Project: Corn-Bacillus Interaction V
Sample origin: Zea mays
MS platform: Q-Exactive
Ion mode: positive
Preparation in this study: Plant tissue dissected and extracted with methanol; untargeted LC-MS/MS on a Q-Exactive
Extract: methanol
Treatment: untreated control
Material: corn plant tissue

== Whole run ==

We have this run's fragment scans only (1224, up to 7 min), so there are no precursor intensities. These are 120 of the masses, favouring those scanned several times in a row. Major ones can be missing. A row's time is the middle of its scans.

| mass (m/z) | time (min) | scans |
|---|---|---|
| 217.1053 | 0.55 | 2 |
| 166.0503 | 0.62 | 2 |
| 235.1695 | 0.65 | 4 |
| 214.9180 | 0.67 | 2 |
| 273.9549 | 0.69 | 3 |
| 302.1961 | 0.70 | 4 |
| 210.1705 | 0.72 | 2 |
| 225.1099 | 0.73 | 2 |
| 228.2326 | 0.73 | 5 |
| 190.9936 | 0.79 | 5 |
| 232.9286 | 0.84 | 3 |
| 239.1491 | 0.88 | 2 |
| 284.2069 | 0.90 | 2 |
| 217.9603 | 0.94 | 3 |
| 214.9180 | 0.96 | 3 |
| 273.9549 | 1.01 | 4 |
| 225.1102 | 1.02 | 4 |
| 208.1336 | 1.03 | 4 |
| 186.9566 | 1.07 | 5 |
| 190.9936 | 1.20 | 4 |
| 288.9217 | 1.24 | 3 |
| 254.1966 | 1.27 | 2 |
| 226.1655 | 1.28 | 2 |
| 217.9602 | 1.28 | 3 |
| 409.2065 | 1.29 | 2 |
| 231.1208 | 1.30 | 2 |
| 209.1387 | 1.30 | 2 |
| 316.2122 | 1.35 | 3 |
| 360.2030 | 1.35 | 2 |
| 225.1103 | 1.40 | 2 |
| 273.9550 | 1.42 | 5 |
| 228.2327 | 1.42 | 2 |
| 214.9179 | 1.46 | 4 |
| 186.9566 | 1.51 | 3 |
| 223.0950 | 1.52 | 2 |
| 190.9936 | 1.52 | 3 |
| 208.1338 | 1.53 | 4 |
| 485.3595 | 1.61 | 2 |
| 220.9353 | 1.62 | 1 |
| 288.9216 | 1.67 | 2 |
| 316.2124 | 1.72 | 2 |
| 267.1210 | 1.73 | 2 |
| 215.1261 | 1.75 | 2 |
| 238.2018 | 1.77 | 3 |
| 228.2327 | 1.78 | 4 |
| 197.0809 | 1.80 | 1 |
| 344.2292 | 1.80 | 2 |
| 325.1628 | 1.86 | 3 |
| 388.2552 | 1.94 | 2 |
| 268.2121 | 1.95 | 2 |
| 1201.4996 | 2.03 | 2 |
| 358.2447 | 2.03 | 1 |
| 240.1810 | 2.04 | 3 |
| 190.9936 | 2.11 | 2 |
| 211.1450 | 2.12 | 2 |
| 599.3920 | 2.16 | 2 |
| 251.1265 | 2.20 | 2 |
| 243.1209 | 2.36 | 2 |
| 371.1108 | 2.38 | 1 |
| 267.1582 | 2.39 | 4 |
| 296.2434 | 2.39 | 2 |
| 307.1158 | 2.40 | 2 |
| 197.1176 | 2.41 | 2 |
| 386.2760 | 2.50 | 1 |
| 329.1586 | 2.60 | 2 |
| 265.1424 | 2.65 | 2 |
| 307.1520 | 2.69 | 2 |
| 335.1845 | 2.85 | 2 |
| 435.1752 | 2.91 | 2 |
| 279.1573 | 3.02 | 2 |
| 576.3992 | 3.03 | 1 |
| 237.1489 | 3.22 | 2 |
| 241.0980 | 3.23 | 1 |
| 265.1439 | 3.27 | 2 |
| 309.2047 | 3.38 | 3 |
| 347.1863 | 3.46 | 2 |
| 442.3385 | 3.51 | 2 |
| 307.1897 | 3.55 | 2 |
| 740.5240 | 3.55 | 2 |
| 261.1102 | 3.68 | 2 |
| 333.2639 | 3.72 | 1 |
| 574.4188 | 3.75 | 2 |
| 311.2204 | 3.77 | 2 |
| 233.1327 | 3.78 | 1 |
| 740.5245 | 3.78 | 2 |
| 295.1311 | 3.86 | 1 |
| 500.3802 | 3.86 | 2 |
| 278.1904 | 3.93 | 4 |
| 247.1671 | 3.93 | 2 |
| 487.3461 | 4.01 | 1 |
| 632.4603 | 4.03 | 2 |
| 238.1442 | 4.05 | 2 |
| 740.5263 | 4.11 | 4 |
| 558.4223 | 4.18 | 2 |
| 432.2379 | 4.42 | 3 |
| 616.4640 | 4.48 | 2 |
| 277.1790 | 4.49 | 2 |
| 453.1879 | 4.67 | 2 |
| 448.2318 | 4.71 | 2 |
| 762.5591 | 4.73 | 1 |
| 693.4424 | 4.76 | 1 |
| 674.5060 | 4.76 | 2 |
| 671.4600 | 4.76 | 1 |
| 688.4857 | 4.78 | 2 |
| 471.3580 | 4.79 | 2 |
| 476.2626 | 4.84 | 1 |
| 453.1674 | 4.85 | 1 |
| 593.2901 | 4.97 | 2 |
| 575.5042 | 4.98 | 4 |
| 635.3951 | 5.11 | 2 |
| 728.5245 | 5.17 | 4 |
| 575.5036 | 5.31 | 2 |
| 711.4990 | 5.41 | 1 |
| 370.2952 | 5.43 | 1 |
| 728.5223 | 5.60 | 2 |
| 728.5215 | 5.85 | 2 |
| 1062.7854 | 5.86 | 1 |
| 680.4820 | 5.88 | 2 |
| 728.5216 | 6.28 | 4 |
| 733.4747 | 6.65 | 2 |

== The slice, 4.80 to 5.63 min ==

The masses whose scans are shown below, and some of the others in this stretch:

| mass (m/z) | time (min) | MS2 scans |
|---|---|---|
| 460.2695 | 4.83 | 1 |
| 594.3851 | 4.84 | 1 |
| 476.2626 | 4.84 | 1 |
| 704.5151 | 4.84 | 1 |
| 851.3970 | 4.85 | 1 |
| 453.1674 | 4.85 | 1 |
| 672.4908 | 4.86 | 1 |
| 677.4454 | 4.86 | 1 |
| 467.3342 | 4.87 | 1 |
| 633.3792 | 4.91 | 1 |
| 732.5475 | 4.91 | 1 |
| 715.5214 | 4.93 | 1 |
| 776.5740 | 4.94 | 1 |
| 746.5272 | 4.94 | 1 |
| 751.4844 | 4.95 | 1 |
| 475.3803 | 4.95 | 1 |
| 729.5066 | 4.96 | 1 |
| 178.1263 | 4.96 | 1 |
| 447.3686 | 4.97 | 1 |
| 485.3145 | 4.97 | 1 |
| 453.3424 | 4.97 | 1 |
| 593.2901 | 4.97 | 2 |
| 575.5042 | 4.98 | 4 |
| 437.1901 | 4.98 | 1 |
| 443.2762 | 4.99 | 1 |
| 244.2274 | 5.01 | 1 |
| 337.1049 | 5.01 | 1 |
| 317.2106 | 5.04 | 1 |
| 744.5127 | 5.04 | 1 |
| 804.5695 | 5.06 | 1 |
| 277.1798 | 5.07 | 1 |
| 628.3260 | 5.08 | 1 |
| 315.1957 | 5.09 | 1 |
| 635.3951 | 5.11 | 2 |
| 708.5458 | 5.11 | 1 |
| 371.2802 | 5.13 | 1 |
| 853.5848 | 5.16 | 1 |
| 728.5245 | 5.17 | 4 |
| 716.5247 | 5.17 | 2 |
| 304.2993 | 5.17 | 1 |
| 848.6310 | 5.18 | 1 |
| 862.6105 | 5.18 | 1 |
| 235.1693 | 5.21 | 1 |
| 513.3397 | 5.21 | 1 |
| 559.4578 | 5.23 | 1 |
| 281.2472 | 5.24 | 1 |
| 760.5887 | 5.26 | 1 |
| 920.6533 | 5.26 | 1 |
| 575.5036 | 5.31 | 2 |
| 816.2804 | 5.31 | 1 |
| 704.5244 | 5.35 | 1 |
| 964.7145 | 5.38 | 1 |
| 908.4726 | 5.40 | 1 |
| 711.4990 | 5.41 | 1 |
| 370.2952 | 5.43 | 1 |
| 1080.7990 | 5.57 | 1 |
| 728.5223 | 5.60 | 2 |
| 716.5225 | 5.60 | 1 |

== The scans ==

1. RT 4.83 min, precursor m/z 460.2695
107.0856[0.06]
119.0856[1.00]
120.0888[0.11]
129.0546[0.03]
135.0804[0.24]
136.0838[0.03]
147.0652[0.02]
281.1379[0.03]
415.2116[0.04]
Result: Best ion formula, uncertain: C26H38NO6+. This scan alone may not settle the call. (p = 0.78).
Fragment ions: 415.2116 C24H31O6+ (loss of C2H7N); 135.0804 C9H11O+; 119.0856 C9H11+; 107.0856 C8H11+

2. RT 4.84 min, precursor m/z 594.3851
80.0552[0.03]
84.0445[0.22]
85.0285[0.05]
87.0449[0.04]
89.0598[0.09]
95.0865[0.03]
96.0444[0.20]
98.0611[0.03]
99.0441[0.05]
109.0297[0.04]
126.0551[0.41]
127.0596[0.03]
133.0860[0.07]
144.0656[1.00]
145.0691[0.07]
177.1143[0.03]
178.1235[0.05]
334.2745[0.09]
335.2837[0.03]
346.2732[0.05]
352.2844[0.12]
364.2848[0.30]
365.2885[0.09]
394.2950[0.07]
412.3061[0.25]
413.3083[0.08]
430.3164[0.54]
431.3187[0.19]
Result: Ion C29H56NO11+, likely [M+H]+ of C29H55NO11; structure open. (p = 0.75).
Fragment ions: 430.3164 C23H44NO6+ (loss of C6H12O5); 412.3061 C23H42NO5+ (loss of C6H14O6); 352.2844 C21H38NO3+; 178.1235 C11H16NO+; 144.0656 C6H10NO3+; 133.0860 C6H13O3+; 126.0551 C6H8NO2+; 99.0441 C5H7O2+; 96.0444 C5H6NO+; 89.0598 C4H9O2+; 85.0285 C4H5O2+; 84.0445 C4H6NO+

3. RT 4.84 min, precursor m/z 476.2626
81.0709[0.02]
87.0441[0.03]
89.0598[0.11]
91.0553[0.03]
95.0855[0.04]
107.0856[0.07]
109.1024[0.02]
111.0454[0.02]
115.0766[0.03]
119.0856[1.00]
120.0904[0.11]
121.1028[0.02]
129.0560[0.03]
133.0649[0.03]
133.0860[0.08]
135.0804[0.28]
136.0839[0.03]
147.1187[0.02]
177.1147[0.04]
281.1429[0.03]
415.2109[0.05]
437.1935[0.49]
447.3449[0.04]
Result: Fragments with one fitting formula: 119.0856 C9H11+, 107.0856 C8H11+, 89.0598 C4H9O2+. No confident formula. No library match.

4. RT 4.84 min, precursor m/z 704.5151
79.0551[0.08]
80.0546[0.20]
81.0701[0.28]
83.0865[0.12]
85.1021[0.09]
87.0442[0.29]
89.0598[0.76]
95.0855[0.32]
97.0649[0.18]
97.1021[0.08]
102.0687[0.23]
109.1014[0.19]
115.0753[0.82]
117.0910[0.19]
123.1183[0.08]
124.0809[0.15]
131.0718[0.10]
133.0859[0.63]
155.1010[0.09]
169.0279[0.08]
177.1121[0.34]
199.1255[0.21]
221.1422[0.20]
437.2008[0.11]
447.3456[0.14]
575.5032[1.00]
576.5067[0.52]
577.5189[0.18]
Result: Fragments with one fitting formula: 109.1014 C8H13+, 97.1021 C7H13+, 95.0855 C7H11+, 89.0598 C4H9O2+, 87.0442 C4H7O2+, 85.1021 C6H13+, 83.0865 C6H11+, 81.0701 C6H9+, 79.0551 C6H7+. Commonly read as 89.0598 (polyethylene glycol unit), though other structures fit. No confident formula. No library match.

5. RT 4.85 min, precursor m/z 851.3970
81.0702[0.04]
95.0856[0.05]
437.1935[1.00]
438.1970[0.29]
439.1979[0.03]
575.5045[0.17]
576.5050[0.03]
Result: Best ion formula, uncertain: C48H60NaO12+. (p = 0.56).
Fragment ions: 95.0856 C7H11+

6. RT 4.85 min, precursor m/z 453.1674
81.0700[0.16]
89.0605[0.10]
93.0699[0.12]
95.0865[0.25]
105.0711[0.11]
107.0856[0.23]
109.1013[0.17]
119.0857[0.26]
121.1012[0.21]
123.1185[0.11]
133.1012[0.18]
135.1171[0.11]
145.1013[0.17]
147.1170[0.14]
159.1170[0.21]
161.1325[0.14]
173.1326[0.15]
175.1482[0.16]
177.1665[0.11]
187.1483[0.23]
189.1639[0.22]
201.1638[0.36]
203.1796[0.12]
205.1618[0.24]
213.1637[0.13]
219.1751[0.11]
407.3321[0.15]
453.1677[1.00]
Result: Fragments with one fitting formula: 173.1326 C13H17+, 161.1325 C12H17+, 159.1170 C12H15+, 147.1170 C11H15+, 145.1013 C11H13+, 135.1171 C10H15+, 133.1012 C10H13+, 121.1012 C9H13+, 119.0857 C9H11+, 109.1013 C8H13+, 107.0856 C8H11+, 95.0865 C7H11+, 93.0699 C7H9+, 89.0605 C4H9O2+, 81.0700 C6H9+. Commonly read as 89.0605 (polyethylene glycol unit), though other structures fit. Ranked ion formulas (unconfirmed): C22H30O8P+, score 0.45. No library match.

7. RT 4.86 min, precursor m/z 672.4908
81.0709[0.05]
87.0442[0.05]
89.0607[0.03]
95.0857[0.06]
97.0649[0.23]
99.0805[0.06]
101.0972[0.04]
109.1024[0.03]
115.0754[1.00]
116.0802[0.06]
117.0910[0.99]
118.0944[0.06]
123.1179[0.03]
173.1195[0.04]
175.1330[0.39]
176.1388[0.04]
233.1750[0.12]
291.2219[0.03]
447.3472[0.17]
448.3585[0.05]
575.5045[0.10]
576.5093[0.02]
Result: Ion C33H70NO12+, likely [M+NH4]+ of C33H66O12; structure open. (p = 0.84).
Chance of each structure for C33H66O12 [M+NH4]+: CC(O)COC(C)COC(C)COC(C)COC(C)COC(C)COC(C)COC(C)COC(C)COC(C)COCC1CO1 (in silico): 13%; other: 87%
Fragment ions: 233.1750 C12H25O4+; 175.1330 C9H19O3+; 117.0910 C6H13O2+; 115.0754 C6H11O2+; 99.0805 C6H11O+; 97.0649 C6H9O+; 95.0857 C7H11+; 87.0442 C4H7O2+; 81.0709 C6H9+

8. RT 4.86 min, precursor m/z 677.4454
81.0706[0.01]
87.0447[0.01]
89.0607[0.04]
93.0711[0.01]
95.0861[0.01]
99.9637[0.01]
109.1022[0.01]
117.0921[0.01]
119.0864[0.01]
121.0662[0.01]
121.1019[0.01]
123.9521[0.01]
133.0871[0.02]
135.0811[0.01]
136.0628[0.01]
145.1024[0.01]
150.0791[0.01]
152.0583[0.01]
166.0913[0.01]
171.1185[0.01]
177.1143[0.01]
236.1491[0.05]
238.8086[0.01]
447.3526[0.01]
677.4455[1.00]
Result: Elutes with scan 7, and the two masses fit one molecule, C33H66O12, as [M+NH4]+ there and [M+Na]+ here. That would make the ion C33H66NaO12+.

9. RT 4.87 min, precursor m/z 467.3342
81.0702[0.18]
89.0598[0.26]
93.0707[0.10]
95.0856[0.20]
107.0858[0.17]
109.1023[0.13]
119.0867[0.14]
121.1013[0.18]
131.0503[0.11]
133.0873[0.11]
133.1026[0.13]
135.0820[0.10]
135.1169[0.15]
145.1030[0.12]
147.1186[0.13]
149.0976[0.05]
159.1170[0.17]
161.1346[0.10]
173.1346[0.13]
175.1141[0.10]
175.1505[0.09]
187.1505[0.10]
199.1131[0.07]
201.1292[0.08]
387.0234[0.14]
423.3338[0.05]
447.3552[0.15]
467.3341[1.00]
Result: Fragments with one fitting formula: 159.1170 C12H15+, 135.1169 C10H15+, 121.1013 C9H13+, 107.0858 C8H11+, 95.0856 C7H11+, 93.0707 C7H9+, 89.0598 C4H9O2+, 81.0702 C6H9+. Commonly read as 89.0598 (polyethylene glycol unit), though other structures fit. No confident formula. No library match.

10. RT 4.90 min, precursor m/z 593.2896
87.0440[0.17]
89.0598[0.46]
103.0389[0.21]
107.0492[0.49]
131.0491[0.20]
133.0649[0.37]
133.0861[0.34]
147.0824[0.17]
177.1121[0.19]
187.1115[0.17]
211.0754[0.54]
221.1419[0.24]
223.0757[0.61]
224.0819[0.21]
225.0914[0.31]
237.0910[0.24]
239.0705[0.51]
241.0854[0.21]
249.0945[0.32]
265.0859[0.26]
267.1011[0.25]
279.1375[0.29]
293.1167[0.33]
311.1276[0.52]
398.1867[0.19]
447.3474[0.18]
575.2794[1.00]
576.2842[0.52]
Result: Best ion formula, uncertain: C38H41O6+. (p = 0.56).
Fragment ions: 576.2842 C38H40O5+•; 575.2794 C38H39O5+ (loss of H2O); 398.1867 C27H26O3+•; 311.1276 C19H19O4+; 293.1167 C19H17O3+; 279.1375 C19H19O2+; 267.1011 C17H15O3+; 265.0859 C17H13O3+; 241.0854 C15H13O3+; 239.0705 C15H11O3+; 237.0910 C16H13O2+; 225.0914 C15H13O2+; 223.0757 C15H11O2+; 211.0754 C14H11O2+; 187.1115 C13H15O+; 133.0649 C9H9O+; 131.0491 C9H7O+; 107.0492 C7H7O+; 103.0389 C4H7O3+; 87.0440 C4H7O2+

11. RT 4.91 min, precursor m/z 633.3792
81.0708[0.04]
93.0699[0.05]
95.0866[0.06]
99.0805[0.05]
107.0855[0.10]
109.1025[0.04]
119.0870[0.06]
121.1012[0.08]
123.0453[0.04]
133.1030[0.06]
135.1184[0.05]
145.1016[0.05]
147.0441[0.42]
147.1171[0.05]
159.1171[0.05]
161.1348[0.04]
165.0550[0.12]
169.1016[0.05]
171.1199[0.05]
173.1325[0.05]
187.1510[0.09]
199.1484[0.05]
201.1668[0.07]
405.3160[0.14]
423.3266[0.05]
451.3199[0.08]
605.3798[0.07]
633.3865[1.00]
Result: Fragments with one fitting formula: 173.1325 C13H17+, 169.1016 C13H13+, 159.1171 C12H15+, 147.1171 C11H15+, 145.1016 C11H13+, 121.1012 C9H13+, 107.0855 C8H11+, 95.0866 C7H11+, 93.0699 C7H9+, 81.0708 C6H9+. No confident formula. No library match.

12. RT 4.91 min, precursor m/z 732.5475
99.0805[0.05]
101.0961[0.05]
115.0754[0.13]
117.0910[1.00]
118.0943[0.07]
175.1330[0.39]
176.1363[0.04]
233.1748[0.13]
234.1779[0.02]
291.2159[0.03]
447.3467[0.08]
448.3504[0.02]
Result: Tentatively PPG (12), CC(O)COC(C)COC(C)COC(C)COC(C)COC(C)COC(C)COC(C)COC(C)COC(C)COC(C)COC(C)CO (C36H74O13, [M+NH4]+). (p = 0.68). Likely class: Organooxygen compounds.
Chance of each structure for C36H74O13 [M+NH4]+: PPG (12), CC(O)COC(C)COC(C)COC(C)COC(C)COC(C)COC(C)COC(C)COC(C)COC(C)COC(C)COC(C)CO: 68%; OCCCOCCCOCCCOCCCOCCCOCCCOCCCOCCCOCCCOCCCOCCCOCCCO: 5%; other: 27%
Fragment ions: 233.1748 C12H25O4+; 175.1330 C9H19O3+; 117.0910 C6H13O2+; 115.0754 C6H11O2+; 101.0961 C6H13O+; 99.0805 C6H11O+

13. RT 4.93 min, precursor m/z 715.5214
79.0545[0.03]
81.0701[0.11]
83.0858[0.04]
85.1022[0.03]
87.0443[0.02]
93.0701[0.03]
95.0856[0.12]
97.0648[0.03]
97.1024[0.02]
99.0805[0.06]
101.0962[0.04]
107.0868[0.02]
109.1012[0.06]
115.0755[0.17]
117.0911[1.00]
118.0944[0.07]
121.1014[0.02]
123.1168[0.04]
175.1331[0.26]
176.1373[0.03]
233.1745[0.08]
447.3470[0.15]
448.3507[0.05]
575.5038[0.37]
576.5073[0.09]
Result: Elutes with scan 12, and the two masses fit one molecule, C36H74O13, as [M+NH4]+ there and [M+H]+ here. Tentatively PPG (12), CC(O)COC(C)COC(C)COC(C)COC(C)COC(C)COC(C)COC(C)COC(C)COC(C)COC(C)COC(C)CO (C36H74O13, [M+H]+). (p = 0.64). Likely class: Organooxygen compounds. This scan alone may not settle the call.
Chance of each structure for C36H74O13 [M+H]+: PPG (12), CC(O)COC(C)COC(C)COC(C)COC(C)COC(C)COC(C)COC(C)COC(C)COC(C)COC(C)COC(C)CO: 64%; other: 36%
Fragment ions: 233.1745 C12H25O4+; 175.1331 C9H19O3+; 117.0911 C6H13O2+; 115.0755 C6H11O2+; 109.1012 C8H13+; 101.0962 C6H13O+; 99.0805 C6H11O+; 95.0856 C7H11+; 81.0701 C6H9+

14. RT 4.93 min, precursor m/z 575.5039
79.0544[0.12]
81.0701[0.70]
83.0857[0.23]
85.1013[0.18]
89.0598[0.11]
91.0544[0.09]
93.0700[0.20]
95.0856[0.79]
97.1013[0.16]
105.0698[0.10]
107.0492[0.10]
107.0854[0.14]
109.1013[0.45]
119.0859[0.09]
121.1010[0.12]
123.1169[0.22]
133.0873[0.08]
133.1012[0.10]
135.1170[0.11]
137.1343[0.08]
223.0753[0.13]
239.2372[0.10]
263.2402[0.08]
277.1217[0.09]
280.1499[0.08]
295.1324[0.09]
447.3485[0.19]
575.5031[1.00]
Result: Ion C37H67O4+, likely [M+H-H2O]+ of C37H68O5; structure open. (p = 0.90). Likely class: Glycerolipids.
Fragment ions: 575.5031 precursor; 447.3485 C28H47O4+ (loss of C9H20); 239.2372 C16H31O+; 135.1170 C10H15+; 133.1012 C10H13+; 123.1169 C9H15+; 121.1010 C9H13+; 119.0859 C9H11+; 109.1013 C8H13+; 107.0854 C8H11+; 107.0492 C7H7O+; 105.0698 C8H9+; 97.1013 C7H13+; 95.0856 C7H11+; 93.0700 C7H9+; 91.0544 C7H7+; 85.1013 C6H13+; 83.0857 C6H11+; 81.0701 C6H9+; 79.0544 C6H7+

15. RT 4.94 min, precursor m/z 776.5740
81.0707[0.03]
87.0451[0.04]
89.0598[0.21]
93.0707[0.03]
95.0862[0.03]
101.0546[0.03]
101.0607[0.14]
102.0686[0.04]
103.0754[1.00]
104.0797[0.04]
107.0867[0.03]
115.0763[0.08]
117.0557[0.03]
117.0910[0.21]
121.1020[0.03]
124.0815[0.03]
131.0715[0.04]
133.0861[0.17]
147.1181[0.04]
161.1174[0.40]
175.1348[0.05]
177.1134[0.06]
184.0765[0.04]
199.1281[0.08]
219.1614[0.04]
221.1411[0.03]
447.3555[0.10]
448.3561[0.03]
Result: Ion C38H82NO14+, likely [M+NH4]+ of C38H78O14; structure open. (p = 0.81).
Chance of each structure for C38H78O14 [M+NH4]+: CC(O)COC(C)COC(C)COC(C)COC(C)COC(C)COC(C)COC(C)COC(C)COC(C)COC(C)COC(C)COCCO (in silico): 6%; CCOCC(O)COC(C)COC(C)COC(C)COC(C)COC(C)COC(C)COC(C)COC(C)COC(C)COC(C)COC(C)CO: 6%; CC(CO)OCC(C)OCC(C)OCC(C)OCC(C)OCC(C)OCC(C)OCC(C)OCC(C)OCC(C)OCC(C)OCC(C)OCCO (in silico): 5%; other: 83%
Fragment ions: 161.1174 C8H17O3+; 133.0861 C6H13O3+; 117.0910 C6H13O2+; 115.0763 C6H11O2+; 103.0754 C5H11O2+; 101.0607 C5H9O2+; 89.0598 C4H9O2+; 87.0451 C4H7O2+

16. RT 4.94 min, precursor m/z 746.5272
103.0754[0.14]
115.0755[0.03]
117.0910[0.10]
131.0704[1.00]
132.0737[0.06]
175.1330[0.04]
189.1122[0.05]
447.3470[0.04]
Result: Ion C36H76NO14+, likely [M+NH4]+ of C36H72O14; structure open. (p = 0.74).
Chance of each structure for C36H72O14 [M+NH4]+: CC(O)COC(C)COC(C)COC(C)COC(C)COC(C)COC(C)COC(C)COC(C)COC(C)COC(C)COC(C)C(=O)O (in silico): 10%; CC(O)COC(C)COC(C)COC(C)COC(C)COC(C)COC(C)COC(C)COC(C)COC(C)COC(C)COCCC(=O)O: 5%; other: 85%
Fragment ions: 189.1122 C9H17O4+; 175.1330 C9H19O3+; 131.0704 C6H11O3+; 117.0910 C6H13O2+; 103.0754 C5H11O2+

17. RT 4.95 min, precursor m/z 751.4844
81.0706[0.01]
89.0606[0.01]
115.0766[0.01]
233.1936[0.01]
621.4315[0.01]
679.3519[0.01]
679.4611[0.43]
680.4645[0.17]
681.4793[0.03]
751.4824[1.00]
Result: Elutes with scan 16, and the two masses fit one molecule, C36H72O14, as [M+NH4]+ there and [M+Na]+ here. So this ion is probably C36H72NaO14+.
Fragment ions: 751.4824 precursor; 681.4793 C35H69O12+ (loss of CH3NaO2)

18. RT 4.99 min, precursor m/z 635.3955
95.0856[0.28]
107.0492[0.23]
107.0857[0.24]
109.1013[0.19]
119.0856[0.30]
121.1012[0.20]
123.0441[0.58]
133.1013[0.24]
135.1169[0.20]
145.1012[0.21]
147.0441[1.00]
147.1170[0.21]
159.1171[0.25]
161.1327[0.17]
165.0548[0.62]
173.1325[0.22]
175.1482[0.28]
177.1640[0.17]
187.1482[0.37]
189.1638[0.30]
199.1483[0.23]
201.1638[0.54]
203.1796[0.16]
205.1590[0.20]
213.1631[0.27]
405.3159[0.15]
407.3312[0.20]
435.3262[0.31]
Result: Ion C39H55O7+, likely [M+H]+ of C39H54O7; structure open. (p = 0.98).
Fragment ions: 435.3262 C30H43O2+; 407.3312 C29H43O+; 405.3159 C29H41O+; 213.1631 C16H21+; 205.1590 C14H21O+; 203.1796 C15H23+; 201.1638 C15H21+; 199.1483 C15H19+; 189.1638 C14H21+; 187.1482 C14H19+; 177.1640 C13H21+; 175.1482 C13H19+; 173.1325 C13H17+; 165.0548 C9H9O3+; 161.1327 C12H17+; 159.1171 C12H15+; 147.1170 C11H15+; 147.0441 C9H7O2+; 145.1012 C11H13+; 135.1169 C10H15+; 133.1013 C10H13+; 123.0441 C7H7O2+; 121.1012 C9H13+; 119.0856 C9H11+; 109.1013 C8H13+; 107.0857 C8H11+; 107.0492 C7H7O+; 95.0856 C7H11+

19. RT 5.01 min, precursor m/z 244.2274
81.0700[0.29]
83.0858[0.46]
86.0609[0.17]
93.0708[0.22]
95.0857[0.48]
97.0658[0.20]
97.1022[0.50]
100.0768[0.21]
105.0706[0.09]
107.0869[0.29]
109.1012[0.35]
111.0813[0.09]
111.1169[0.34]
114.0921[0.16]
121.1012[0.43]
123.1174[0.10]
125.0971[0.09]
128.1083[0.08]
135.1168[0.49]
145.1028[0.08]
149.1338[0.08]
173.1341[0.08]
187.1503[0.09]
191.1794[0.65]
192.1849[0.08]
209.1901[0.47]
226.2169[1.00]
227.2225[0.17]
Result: The ion is C14H30NO2+. (p = 1.00).
Fragment ions: 226.2169 C14H28NO+ (loss of H2O); 209.1901 C14H25O+ (loss of H2O + NH3); 191.1794 C14H23+ (loss of 2 H2O + NH3); 125.0971 C8H13O+; 123.1174 C9H15+; 121.1012 C9H13+; 114.0921 C6H12NO+ (loss of C8H18O); 111.1169 C8H15+ (loss of C6H15NO2); 111.0813 C7H11O+; 109.1012 C8H13+; 105.0706 C8H9+; 97.1022 C7H13+ (loss of C7H17NO2); 97.0658 C6H9O+; 95.0857 C7H11+; 93.0708 C7H9+; 86.0609 C4H8NO+ (loss of C10H22O); 83.0858 C6H11+ (loss of C8H19NO2); 81.0700 C6H9+

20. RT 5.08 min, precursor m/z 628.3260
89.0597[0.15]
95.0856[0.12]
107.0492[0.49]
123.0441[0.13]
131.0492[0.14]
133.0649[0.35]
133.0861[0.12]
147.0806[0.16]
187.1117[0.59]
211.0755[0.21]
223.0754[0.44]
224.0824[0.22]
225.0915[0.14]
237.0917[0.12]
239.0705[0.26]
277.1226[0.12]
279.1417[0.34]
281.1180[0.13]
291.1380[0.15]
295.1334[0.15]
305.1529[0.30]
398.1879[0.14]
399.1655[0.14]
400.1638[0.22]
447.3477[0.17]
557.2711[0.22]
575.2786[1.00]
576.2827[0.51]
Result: Ion C38H46NO7+, likely [M+NH4]+ of C38H42O7; structure open. (p = 0.93).
Chance of each structure for C38H42O7 [M+NH4]+: Oc1ccc(C=CC(C(O)CCCc2ccc(O)cc2)C2C(O)CC(CCc3ccc(O)cc3)OC2c2ccc(O)cc2)cc1: 11%; other: 89%
Fragment ions: 575.2786 C38H39O5+ (loss of 2 H2O + NH3); 557.2711 C38H37O4+; 399.1655 C22H25NO6+•; 398.1879 C27H26O3+•; 305.1529 C21H21O2+; 295.1334 C19H19O3+; 291.1380 C20H19O2+; 281.1180 C18H17O3+; 277.1226 C19H17O2+; 239.0705 C15H11O3+; 237.0917 C16H13O2+; 225.0915 C15H13O2+; 224.0824 C15H12O2+•; 223.0754 C15H11O2+; 211.0755 C14H11O2+; 187.1117 C13H15O+; 147.0806 C10H11O+; 133.0649 C9H9O+; 131.0492 C9H7O+; 123.0441 C7H7O2+; 107.0492 C7H7O+; 95.0856 C7H11+

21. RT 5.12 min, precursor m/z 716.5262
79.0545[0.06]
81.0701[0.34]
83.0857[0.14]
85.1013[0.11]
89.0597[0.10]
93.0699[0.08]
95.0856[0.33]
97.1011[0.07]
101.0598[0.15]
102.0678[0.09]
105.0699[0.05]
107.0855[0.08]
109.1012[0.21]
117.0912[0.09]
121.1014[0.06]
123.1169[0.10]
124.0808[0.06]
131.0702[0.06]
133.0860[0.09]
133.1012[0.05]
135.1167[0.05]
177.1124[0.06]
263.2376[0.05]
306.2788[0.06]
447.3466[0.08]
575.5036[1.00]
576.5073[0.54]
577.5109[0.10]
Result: [M+H]+ of PE 34:2, C39H74NO8P (rule-based lipid annotation).
Fragment ions: 575.5036 C37H67O4+ (loss of C2H8NO4P); 447.3466 C28H47O4+; 306.2788 C20H36NO+; 263.2376 C18H31O+; 135.1167 C10H15+; 133.1012 C10H13+; 131.0702 C6H11O3+; 123.1169 C9H15+; 121.1014 C9H13+; 117.0912 C6H13O2+; 109.1012 C8H13+; 107.0855 C8H11+; 105.0699 C8H9+; 101.0598 C5H9O2+; 97.1011 C7H13+; 95.0856 C7H11+; 93.0699 C7H9+; 85.1013 C6H13+; 83.0857 C6H11+; 81.0701 C6H9+; 79.0545 C6H7+

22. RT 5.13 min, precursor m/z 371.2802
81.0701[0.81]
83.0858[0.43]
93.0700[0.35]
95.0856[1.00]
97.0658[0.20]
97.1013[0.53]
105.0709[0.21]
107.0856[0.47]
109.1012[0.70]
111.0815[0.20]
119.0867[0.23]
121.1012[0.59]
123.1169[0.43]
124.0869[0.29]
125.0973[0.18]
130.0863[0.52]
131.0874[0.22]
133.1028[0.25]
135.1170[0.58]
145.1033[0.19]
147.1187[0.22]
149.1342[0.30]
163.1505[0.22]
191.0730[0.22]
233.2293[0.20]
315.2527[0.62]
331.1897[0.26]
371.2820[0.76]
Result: The ion is C21H39O5+. This ion alone may not settle the call. (p = 0.91).
Fragment ions: 371.2820 precursor; 315.2527 C18H35O4+ (loss of C3H4O); 135.1170 C10H15+; 123.1169 C9H15+; 121.1012 C9H13+; 111.0815 C7H11O+; 109.1012 C8H13+; 107.0856 C8H11+; 105.0709 C8H9+; 97.1013 C7H13+; 97.0658 C6H9O+; 95.0856 C7H11+; 93.0700 C7H9+; 83.0858 C6H11+; 81.0701 C6H9+

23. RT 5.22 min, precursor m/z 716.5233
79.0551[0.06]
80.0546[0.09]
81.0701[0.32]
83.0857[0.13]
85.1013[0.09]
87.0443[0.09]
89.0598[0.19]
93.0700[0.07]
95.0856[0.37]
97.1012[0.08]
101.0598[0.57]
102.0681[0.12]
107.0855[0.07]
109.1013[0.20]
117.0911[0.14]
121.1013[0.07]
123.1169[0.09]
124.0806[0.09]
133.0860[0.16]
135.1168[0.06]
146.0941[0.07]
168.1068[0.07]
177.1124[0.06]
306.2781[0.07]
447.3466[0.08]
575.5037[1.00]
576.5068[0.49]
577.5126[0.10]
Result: PE 34:2, C39H74NO8P, [M+H]+; phosphatidylethanolamine by its class-specific fragments.
Fragment ions: 575.5037 C37H67O4+ (loss of C2H8NO4P); 447.3466 C28H47O4+; 306.2781 C20H36NO+; 135.1168 C10H15+; 123.1169 C9H15+; 121.1013 C9H13+; 117.0911 C6H13O2+; 109.1013 C8H13+; 107.0855 C8H11+; 101.0598 C5H9O2+; 97.1012 C7H13+; 95.0856 C7H11+; 93.0700 C7H9+; 87.0443 C4H7O2+; 85.1013 C6H13+; 83.0857 C6H11+; 81.0701 C6H9+; 79.0551 C6H7+

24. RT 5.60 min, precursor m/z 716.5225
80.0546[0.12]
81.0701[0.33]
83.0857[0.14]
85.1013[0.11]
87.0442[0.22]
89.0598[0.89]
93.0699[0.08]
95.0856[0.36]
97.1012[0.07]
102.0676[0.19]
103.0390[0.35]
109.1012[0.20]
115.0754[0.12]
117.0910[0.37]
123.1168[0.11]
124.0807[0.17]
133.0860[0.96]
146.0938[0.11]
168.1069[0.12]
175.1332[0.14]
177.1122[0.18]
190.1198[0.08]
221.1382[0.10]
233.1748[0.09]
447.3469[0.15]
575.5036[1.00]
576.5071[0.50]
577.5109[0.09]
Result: phosphatidylethanolamine; PE 34:2; C39H74NO8P; [M+H]+.
Fragment ions: 575.5036 C37H67O4+ (loss of C2H8NO4P); 447.3469 C28H47O4+; 233.1748 C12H25O4+; 175.1332 C9H19O3+; 123.1168 C9H15+; 117.0910 C6H13O2+; 115.0754 C6H11O2+; 109.1012 C8H13+; 103.0390 C4H7O3+; 97.1012 C7H13+; 95.0856 C7H11+; 93.0699 C7H9+; 87.0442 C4H7O2+; 85.1013 C6H13+; 83.0857 C6H11+; 81.0701 C6H9+

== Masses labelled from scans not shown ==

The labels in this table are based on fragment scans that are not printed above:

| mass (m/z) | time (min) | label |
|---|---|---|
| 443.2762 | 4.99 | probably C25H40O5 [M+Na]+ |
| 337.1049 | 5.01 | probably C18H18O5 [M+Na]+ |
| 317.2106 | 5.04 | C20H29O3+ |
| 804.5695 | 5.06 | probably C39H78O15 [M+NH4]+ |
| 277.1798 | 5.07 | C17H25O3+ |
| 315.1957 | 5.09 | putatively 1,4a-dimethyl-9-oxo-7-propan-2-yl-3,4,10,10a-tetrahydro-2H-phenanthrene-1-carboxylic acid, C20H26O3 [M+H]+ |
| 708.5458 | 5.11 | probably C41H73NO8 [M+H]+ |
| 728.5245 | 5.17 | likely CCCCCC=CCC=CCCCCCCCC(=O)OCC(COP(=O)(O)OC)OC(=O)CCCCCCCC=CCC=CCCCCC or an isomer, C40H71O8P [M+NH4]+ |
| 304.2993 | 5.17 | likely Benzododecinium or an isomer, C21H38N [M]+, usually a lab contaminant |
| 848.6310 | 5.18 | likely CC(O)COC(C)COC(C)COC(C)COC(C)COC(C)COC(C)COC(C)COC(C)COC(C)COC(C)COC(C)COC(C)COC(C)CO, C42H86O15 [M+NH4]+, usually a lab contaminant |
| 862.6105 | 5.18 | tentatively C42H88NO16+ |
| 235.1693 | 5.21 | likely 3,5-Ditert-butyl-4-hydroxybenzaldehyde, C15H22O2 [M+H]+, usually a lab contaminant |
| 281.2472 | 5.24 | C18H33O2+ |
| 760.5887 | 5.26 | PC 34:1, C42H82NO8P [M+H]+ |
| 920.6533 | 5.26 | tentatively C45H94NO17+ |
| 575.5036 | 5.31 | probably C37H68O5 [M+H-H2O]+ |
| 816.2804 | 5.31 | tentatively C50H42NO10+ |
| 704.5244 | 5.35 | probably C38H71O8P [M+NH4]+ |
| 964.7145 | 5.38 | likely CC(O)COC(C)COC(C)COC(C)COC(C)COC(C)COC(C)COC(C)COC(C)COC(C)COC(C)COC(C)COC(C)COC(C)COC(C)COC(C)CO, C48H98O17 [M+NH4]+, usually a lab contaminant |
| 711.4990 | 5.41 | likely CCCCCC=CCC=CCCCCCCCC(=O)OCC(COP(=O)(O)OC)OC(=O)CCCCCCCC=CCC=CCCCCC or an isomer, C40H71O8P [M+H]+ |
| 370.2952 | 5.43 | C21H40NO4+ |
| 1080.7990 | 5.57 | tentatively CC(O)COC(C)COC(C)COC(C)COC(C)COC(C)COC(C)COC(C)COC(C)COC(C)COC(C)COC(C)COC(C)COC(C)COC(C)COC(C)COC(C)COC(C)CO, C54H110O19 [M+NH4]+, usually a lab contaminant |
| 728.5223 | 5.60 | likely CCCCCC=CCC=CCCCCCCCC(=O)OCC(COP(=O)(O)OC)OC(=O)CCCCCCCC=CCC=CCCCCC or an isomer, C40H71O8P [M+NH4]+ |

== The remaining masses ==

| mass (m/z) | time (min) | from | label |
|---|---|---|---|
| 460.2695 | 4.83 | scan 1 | tentatively C26H38NO6+ |
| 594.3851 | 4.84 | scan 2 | probably C29H55NO11 [M+H]+ |
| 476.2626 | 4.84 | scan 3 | unlabelled |
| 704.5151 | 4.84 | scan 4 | unlabelled |
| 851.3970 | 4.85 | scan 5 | tentatively C48H60NaO12+ |
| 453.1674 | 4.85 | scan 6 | unlabelled |
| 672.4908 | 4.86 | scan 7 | probably C33H66O12 [M+NH4]+ |
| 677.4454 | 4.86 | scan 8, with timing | probably [M+Na]+ of the molecule that gives 672.4908 (C33H66O12) |
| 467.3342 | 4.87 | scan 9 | unlabelled |
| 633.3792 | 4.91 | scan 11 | unlabelled |
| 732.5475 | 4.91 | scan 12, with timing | probably [M+NH4]+ of the molecule that gives 715.5214 (tentatively PPG (12)), usually a lab contaminant |
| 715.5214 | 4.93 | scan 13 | tentatively PPG (12), C36H74O13 [M+H]+, usually a lab contaminant |
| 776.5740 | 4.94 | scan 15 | probably C38H78O14 [M+NH4]+ |
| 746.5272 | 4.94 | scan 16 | probably C36H72O14 [M+NH4]+ |
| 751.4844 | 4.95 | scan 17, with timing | probably [M+Na]+ of the molecule that gives 746.5272 (C36H72O14) |
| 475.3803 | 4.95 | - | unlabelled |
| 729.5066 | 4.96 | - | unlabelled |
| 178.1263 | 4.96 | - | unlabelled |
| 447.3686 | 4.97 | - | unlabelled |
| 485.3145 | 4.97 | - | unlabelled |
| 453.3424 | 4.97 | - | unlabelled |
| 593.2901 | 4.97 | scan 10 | tentatively C38H41O6+ |
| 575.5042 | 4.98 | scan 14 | probably C37H68O5 [M+H-H2O]+ |
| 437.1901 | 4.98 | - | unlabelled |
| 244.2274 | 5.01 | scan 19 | C14H30NO2+ |
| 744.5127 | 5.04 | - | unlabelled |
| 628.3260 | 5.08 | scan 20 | probably C38H42O7 [M+NH4]+ |
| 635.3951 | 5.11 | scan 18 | probably C39H54O7 [M+H]+ |
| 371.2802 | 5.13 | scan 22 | probably C21H39O5+ |
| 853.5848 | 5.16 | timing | probably [M+Na]+ of the molecule that gives 848.6310 (C42H86O15), usually a lab contaminant |
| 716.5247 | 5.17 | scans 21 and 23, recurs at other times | PE 34:2, C39H74NO8P [M+H]+ (perhaps background, or a peak's tail) |
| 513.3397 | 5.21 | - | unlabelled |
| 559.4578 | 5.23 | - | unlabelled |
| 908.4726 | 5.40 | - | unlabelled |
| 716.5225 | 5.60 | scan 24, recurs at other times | PE 34:2, C39H74NO8P [M+H]+ (perhaps background, or a peak's tail) |

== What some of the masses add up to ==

- At 4.86 min, 2 masses probably come from one molecule, C33H66O12: 672.4908 [M+NH4]+ and 677.4454 [M+Na]+.
- At 4.93 min, 2 masses probably come from one molecule, tentatively PPG (12) (C36H74O13), usually a lab contaminant: 715.5214 [M+H]+ and 732.5475 [M+NH4]+.
- At 4.94 min, 2 masses probably come from one molecule, C36H72O14: 746.5272 [M+NH4]+ and 751.4844 [M+Na]+.
- At 5.18 min, 2 masses probably come from one molecule, likely CC(O)COC(C)COC(C)COC(C)COC(C)COC(C)COC(C)COC(C)COC(C)COC(C)COC(C)COC(C)COC(C)COC(C)CO (C42H86O15), usually a lab contaminant: 848.6310 [M+NH4]+ and 853.5848 [M+Na]+.